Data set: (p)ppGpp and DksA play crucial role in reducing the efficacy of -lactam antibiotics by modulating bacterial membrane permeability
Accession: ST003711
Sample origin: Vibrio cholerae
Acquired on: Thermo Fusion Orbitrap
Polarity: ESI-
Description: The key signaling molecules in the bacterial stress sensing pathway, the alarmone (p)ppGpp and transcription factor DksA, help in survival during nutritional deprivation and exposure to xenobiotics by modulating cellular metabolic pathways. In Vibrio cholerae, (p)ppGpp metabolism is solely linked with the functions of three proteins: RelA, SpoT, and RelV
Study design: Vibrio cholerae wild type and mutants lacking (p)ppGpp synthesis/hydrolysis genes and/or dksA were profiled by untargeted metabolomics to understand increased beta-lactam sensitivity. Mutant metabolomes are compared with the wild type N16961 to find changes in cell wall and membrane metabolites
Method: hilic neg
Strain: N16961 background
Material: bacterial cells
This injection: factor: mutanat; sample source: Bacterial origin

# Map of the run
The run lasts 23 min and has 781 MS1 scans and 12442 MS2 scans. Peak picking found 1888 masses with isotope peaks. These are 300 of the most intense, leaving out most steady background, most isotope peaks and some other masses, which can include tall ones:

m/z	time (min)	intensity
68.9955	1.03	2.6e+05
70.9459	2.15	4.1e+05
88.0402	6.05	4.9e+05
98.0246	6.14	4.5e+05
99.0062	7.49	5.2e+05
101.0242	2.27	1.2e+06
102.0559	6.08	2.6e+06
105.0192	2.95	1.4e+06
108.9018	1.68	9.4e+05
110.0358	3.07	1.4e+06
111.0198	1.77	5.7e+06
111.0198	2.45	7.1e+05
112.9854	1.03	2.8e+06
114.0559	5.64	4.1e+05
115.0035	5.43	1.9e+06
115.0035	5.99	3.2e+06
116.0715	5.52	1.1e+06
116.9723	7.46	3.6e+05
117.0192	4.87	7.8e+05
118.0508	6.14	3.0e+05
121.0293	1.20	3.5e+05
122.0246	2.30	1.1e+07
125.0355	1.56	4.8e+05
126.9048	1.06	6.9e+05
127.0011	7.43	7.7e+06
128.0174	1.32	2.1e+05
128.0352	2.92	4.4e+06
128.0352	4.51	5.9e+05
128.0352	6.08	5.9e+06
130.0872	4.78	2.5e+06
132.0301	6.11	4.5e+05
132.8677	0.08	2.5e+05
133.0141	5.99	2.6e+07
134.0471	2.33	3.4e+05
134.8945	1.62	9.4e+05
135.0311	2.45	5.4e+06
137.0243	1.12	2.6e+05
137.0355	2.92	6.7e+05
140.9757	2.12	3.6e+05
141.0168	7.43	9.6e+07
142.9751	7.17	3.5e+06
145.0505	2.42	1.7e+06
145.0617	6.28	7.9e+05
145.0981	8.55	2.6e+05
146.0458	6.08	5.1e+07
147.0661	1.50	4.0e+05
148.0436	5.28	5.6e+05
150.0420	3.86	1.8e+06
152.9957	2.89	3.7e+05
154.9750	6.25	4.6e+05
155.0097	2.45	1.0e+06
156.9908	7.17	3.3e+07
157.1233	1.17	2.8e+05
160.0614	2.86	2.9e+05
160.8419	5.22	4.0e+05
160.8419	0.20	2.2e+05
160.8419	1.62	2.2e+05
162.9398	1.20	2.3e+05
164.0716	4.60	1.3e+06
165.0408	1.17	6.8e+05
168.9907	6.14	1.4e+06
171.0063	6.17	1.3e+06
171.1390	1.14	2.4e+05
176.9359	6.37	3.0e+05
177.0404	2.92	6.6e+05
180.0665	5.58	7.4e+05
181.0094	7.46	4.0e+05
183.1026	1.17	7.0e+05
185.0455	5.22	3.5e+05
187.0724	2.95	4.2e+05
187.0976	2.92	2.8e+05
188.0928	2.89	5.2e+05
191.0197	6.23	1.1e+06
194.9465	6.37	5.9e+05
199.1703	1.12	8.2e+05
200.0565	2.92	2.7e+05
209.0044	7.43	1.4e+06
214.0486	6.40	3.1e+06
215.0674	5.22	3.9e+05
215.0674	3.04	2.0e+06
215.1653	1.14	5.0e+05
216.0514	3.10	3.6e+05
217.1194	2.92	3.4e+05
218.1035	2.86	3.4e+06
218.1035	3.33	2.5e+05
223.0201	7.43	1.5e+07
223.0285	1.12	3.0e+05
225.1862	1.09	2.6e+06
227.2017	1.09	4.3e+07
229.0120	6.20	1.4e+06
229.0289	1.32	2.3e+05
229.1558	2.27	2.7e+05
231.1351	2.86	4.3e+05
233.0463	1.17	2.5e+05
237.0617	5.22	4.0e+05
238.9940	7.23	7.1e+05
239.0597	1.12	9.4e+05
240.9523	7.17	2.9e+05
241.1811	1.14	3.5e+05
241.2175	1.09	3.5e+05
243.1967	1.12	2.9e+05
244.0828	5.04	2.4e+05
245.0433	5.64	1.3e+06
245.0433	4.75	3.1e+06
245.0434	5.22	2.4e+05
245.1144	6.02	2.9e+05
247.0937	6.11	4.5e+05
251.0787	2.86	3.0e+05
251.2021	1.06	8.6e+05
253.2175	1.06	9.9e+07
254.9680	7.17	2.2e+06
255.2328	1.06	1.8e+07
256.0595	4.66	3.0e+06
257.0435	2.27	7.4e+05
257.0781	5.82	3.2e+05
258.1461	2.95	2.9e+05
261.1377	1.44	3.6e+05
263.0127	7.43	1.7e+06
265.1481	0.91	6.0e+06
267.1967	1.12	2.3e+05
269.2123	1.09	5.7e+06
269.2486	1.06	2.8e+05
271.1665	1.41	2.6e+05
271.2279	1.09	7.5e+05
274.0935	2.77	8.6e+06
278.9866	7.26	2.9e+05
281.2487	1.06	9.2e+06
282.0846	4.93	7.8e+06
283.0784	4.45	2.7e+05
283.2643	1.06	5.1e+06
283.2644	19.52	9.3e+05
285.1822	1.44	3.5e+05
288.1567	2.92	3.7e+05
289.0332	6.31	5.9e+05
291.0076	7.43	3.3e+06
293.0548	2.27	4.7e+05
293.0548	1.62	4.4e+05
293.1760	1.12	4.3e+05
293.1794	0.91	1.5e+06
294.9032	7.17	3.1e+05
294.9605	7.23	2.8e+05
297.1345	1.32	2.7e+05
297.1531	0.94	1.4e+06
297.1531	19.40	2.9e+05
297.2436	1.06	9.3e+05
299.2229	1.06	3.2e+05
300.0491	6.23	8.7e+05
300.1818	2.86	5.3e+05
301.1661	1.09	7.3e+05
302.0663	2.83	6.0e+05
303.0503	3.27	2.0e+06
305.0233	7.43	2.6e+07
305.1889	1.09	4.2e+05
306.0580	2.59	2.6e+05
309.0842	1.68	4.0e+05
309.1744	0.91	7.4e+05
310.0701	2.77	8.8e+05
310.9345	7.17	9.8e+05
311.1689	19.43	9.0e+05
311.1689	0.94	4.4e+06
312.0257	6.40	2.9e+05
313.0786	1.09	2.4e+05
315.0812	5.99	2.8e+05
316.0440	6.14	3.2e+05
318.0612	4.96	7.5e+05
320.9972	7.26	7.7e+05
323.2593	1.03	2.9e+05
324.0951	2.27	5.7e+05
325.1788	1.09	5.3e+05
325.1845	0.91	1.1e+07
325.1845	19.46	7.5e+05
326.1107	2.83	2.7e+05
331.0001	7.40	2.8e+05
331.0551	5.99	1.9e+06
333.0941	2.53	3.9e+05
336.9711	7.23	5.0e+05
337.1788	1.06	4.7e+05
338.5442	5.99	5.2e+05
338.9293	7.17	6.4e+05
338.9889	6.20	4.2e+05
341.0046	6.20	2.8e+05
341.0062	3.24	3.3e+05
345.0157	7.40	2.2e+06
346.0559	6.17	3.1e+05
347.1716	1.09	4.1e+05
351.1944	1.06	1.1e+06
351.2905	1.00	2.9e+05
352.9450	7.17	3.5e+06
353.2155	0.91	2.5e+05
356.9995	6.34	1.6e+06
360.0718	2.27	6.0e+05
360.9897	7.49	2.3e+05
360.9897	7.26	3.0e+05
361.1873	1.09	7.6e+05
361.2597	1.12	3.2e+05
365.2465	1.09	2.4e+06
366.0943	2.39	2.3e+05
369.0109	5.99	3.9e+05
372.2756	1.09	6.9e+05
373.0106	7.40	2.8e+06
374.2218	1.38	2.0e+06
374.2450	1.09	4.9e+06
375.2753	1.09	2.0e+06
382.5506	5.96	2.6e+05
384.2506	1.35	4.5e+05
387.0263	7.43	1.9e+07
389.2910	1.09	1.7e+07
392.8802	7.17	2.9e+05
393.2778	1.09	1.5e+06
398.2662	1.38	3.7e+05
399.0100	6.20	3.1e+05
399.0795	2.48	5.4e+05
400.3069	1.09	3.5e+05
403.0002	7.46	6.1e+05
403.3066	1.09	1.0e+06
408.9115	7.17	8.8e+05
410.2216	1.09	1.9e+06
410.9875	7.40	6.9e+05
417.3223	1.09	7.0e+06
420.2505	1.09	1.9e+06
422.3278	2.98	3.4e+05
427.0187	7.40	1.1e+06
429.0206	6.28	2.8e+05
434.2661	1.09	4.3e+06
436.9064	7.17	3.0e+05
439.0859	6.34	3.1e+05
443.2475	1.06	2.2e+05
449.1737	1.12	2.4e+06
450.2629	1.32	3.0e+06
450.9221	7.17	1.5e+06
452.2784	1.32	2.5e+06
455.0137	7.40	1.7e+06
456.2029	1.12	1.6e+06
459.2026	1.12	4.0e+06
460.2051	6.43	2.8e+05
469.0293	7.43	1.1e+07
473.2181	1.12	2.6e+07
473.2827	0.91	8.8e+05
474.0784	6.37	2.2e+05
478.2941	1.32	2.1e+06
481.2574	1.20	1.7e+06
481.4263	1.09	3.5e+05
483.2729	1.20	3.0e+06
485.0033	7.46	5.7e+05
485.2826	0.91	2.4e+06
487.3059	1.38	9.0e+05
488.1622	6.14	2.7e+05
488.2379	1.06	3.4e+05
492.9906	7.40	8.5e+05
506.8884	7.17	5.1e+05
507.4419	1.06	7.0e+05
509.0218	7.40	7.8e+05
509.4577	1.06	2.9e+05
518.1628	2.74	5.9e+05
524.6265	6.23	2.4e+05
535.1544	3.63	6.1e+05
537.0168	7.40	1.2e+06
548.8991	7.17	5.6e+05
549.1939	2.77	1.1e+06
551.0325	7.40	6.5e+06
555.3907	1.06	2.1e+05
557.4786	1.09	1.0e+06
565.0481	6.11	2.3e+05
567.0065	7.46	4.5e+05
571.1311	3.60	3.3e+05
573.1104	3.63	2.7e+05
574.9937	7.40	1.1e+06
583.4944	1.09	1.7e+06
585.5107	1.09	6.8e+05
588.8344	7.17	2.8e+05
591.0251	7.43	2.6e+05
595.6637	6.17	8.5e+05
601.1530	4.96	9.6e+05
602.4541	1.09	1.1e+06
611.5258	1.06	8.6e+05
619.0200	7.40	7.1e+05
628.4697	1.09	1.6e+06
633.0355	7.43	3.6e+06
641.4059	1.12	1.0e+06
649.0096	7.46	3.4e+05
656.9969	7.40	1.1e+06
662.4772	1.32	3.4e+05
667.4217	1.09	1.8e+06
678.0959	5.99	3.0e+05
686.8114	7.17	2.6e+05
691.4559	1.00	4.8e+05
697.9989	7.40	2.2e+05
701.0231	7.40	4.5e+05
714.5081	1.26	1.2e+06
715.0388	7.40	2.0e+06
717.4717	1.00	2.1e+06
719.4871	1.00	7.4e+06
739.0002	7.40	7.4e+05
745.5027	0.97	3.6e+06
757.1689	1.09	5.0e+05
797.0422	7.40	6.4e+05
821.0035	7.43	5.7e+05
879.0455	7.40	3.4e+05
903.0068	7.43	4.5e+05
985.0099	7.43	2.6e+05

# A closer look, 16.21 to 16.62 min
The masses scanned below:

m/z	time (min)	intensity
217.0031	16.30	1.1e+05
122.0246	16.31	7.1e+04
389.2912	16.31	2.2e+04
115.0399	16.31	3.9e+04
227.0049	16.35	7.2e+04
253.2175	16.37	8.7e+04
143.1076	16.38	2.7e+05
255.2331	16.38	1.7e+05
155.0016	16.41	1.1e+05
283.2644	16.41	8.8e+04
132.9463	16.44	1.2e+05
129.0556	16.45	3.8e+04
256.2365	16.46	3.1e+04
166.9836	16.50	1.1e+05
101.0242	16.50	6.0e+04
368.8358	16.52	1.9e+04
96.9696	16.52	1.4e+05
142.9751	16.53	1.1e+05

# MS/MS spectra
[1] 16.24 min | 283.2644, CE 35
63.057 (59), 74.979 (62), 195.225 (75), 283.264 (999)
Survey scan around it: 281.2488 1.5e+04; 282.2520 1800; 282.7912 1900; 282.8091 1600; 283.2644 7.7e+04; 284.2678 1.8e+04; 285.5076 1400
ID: Ion formula probably C18H35O2-. A better scan would help confirm this.

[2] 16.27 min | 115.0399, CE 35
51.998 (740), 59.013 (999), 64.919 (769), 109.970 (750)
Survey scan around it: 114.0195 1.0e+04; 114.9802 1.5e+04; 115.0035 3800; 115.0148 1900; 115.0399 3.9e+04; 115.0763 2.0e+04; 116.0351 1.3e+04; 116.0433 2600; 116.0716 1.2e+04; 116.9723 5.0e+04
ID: The ion is C5H7O3-. A better scan would help confirm this. Some main peaks are unassigned, so the spectrum may be mixed. The spectrum may be mixed.

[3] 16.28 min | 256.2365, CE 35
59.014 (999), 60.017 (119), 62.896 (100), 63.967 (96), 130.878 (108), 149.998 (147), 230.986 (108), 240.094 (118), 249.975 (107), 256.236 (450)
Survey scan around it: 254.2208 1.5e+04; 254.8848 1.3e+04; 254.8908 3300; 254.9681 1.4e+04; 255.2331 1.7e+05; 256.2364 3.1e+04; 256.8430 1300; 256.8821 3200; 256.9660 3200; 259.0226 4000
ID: C16H31O2-; most likely C16H32O2 as [M-H]-. No structure assigned. What was isolated is the M+1 isotope of that ion.

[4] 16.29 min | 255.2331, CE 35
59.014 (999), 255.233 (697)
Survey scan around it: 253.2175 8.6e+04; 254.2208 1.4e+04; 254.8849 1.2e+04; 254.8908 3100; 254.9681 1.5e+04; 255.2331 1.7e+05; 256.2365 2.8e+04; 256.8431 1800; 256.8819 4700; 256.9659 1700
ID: C16H31O2-; most likely C16H32O2 as [M-H]-. No structure assigned.
Assigned peaks: 59.014 = C2H3O2-; 255.233 = precursor

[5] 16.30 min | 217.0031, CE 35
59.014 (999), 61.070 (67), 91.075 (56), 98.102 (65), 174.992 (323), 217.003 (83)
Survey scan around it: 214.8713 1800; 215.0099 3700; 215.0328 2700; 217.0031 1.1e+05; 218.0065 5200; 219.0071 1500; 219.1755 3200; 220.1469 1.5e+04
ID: Losses from the precursor: C2H2O to 174.992. Ranked ion formulas (unconfirmed): C4H11O6P2- 0.21.

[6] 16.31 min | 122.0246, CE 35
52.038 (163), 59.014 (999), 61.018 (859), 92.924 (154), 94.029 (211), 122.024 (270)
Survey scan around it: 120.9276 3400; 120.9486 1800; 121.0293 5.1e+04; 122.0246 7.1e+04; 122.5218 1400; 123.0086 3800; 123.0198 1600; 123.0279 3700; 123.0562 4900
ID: Ion formula probably C6H4NO2-.

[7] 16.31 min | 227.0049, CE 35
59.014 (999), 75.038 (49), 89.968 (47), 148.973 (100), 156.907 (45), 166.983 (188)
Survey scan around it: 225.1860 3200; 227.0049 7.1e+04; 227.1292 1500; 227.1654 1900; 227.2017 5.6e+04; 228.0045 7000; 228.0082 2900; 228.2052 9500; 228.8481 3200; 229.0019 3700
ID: Losses from the precursor: C2H4O2 to 166.983.

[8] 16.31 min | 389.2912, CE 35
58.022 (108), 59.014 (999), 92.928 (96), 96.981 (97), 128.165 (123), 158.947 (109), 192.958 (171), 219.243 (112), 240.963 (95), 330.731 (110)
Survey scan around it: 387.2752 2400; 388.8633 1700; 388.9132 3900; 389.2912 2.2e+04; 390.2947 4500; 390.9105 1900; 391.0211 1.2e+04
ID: Ion formula probably C21H41O6-.
Assigned peaks: 59.014 = C2H3O2-

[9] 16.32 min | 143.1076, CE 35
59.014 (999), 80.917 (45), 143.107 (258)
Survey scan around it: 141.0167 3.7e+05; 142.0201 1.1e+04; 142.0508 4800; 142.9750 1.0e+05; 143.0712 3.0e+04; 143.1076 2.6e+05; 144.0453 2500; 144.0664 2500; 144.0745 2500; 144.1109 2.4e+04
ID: C8H15O2-; most likely C8H16O2 as [M-H]-. No structure assigned.
Assigned peaks: 59.014 = C2H3O2- (loss of C6H12); 143.107 = precursor
Ranked candidates for C8H16O2 [M-H]-: Hexyl acetate, CCCCCCOC(C)=O 0.25; none of these 0.75

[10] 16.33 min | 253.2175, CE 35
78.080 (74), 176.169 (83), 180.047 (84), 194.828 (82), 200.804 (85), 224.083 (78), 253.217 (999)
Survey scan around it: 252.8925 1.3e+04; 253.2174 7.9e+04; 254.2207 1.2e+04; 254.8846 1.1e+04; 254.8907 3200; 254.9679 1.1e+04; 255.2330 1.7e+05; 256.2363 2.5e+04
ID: Ion formula probably C16H29O2-.

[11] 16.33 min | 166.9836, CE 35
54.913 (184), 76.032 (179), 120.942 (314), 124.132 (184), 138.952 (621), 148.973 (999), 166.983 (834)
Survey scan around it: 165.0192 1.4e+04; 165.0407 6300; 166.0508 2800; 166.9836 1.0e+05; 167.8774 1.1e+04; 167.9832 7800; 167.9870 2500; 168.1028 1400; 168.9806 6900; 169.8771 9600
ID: Reads as inorganic or metal-containing ion. A better scan would help confirm this.

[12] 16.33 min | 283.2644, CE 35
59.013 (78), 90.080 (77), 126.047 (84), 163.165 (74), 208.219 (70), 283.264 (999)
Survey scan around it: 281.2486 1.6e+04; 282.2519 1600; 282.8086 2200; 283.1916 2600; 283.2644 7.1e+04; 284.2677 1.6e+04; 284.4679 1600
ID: Ion formula probably C18H35O2-.

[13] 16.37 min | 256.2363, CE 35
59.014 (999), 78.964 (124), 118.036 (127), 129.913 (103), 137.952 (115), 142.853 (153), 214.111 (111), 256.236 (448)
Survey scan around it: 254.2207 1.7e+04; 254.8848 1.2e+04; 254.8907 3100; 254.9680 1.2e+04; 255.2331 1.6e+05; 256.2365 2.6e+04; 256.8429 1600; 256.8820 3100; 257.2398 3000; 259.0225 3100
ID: The ion is C16H31O2-. What was isolated is the M+1 isotope of that ion.

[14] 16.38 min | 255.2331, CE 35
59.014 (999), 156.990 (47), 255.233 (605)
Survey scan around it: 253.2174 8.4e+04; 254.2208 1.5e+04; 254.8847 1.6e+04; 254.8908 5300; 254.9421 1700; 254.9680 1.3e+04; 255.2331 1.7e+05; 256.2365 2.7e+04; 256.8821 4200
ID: C16H31O2-; most likely C16H32O2 as [M-H]-. No structure assigned.
Assigned peaks: 59.014 = C2H3O2-; 255.233 = precursor
Ranked candidates for C16H32O2 [M-H]-: Tetradecyl acetate, CCCCCCCCCCCCCCOC(C)=O 0.23; none of these 0.77

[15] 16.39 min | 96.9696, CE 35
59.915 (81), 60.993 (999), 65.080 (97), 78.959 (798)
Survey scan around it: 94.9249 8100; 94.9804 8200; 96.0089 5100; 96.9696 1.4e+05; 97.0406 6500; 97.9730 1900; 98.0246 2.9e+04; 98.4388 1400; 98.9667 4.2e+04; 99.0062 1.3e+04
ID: The ion is CH2ClO3-. A better scan would help confirm this.
Assigned peaks: 60.993 = CHO3- (loss of HCl); 78.959 = CClO2- (loss of H2O)
Ranked candidates: chloromethanetriol, OC(O)(O)Cl as [M-H]- 0.21; Carbonic acid, O=C(O)O as [M+Cl]- 0.09; none of these 0.70

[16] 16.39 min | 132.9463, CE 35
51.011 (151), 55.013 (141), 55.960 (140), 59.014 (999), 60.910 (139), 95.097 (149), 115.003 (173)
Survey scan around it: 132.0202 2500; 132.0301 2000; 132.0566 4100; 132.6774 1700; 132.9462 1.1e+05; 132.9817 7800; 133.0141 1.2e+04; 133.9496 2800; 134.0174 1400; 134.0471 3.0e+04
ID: Unassigned.

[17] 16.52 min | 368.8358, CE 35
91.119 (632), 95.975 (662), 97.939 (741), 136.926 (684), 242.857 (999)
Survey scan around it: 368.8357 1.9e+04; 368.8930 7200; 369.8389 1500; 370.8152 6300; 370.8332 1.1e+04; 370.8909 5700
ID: Reads as inorganic or metal-containing ion.

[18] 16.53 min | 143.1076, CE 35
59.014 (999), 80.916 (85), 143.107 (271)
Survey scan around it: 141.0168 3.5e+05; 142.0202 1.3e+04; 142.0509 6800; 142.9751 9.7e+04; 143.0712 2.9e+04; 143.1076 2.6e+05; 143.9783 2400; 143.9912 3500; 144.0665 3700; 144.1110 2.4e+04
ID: C8H15O2-; most likely C8H16O2 as [M-H]-. No structure assigned.
Assigned peaks: 59.014 = C2H3O2- (loss of C6H12); 143.107 = precursor
Ranked candidates for C8H16O2 [M-H]-: Hexyl acetate, CCCCCCOC(C)=O 0.25; none of these 0.75

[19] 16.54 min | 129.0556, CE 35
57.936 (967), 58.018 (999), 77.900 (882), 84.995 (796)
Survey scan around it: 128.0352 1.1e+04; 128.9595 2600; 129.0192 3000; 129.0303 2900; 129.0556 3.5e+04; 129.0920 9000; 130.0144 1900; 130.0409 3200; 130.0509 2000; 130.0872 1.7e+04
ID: Ion formula probably C6H9O3-. A better scan would help confirm this. Some main peaks are unassigned, so the spectrum may be mixed.

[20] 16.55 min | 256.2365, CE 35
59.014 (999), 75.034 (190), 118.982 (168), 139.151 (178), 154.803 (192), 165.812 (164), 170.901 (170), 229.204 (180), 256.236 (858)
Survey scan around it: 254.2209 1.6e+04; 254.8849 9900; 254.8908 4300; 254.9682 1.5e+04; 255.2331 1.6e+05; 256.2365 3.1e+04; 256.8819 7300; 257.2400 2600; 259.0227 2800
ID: The ion is C16H31O2-. What was isolated is the M+1 isotope of that ion.

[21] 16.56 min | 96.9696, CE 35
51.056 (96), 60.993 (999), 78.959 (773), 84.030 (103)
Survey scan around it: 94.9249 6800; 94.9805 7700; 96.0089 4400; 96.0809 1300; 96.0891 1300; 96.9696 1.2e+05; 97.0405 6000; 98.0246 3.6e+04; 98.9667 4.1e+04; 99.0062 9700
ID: CH2ClO3-; most likely CH3ClO3 as [M-H]-. No structure assigned. A better scan would help confirm this.
Assigned peaks: 60.993 = CHO3- (loss of HCl); 78.959 = CClO2- (loss of H2O)
Ranked candidates: chloromethanetriol, OC(O)(O)Cl as [M-H]- 0.21; Carbonic acid, O=C(O)O as [M+Cl]- 0.08; none of these 0.71

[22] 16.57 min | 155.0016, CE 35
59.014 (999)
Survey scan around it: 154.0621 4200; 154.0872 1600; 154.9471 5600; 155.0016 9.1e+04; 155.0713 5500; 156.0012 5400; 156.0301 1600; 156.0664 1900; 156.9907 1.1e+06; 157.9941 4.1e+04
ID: Ion formula probably C3H7O5S-. This spectrum alone may not be enough to confirm it.
Assigned peaks: 59.014 = C2H3O2- (loss of CH4O3S)
Ranked candidates for C3H8O5S [M-H]-: LLQ, O=S(=O)(O)CC(O)CO 0.45; 2,2-dihydroxypropane-1-sulfonic acid, CC(O)(O)CS(=O)(=O)O 0.03; none of these 0.52

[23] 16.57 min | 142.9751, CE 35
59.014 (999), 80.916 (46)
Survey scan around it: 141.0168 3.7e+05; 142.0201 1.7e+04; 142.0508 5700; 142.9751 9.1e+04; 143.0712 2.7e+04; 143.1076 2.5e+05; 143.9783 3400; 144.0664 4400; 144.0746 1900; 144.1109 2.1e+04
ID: Ion formula probably C2H4ClO5-. Another ion of the same compound would help confirm this. The spectrum may be mixed.

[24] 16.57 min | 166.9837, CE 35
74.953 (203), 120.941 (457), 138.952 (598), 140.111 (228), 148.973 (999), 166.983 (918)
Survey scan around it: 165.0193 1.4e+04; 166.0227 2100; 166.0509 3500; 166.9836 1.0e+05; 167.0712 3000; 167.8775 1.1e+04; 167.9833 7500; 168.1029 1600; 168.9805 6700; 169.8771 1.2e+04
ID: Reads as inorganic or metal-containing ion.

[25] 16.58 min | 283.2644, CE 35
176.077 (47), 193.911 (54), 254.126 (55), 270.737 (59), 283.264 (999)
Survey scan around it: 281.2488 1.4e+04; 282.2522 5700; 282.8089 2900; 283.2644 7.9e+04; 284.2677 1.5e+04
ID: Ion formula probably C18H35O2-.

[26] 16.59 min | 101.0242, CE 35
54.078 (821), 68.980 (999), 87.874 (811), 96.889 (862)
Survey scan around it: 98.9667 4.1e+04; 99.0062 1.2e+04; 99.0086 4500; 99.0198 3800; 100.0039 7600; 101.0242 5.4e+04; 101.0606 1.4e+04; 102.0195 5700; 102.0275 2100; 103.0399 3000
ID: Ion formula probably C4H5O3-. A better scan would help confirm this. Some main peaks are unassigned, so the spectrum may be mixed.

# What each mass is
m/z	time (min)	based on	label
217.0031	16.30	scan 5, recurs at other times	unknown (perhaps background, or a peak's tail)
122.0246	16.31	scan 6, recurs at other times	tentatively C6H4NO2- (perhaps background, or a peak's tail)
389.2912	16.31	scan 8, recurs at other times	tentatively C21H41O6- (perhaps background, or a peak's tail)
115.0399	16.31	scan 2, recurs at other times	probably C5H7O3- (the spectrum may be mixed) (perhaps background, or a peak's tail)
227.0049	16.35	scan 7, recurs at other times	unknown (perhaps background, or a peak's tail)
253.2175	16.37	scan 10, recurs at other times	tentatively C16H29O2- (perhaps background, or a peak's tail)
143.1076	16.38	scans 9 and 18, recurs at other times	probably C8H16O2 [M-H]- (perhaps background, or a peak's tail)
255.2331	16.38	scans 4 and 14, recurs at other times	probably C16H32O2 [M-H]- (perhaps background, or a peak's tail)
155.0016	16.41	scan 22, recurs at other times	tentatively C3H7O5S- (perhaps background, or a peak's tail)
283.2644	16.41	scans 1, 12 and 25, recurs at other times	tentatively C18H35O2- (perhaps background, or a peak's tail)
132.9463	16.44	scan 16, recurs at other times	unknown (perhaps background, or a peak's tail)
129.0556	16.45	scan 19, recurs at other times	tentatively C6H9O3- (the spectrum may be mixed) (perhaps background, or a peak's tail)
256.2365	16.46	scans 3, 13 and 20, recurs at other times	perhaps an isotope peak of C16H31O2- (perhaps background, or a peak's tail)
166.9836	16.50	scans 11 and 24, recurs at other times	probably an inorganic or metal-containing ion (perhaps background, or a peak's tail)
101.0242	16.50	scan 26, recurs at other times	tentatively C4H5O3- (the spectrum may be mixed) (perhaps background, or a peak's tail)
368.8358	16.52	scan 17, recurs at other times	probably an inorganic or metal-containing ion (perhaps background, or a peak's tail)
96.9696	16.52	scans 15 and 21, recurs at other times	probably CH3ClO3 [M-H]- (perhaps background, or a peak's tail)
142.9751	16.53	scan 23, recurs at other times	tentatively C2H4ClO5- (the spectrum may be mixed) (perhaps background, or a peak's tail)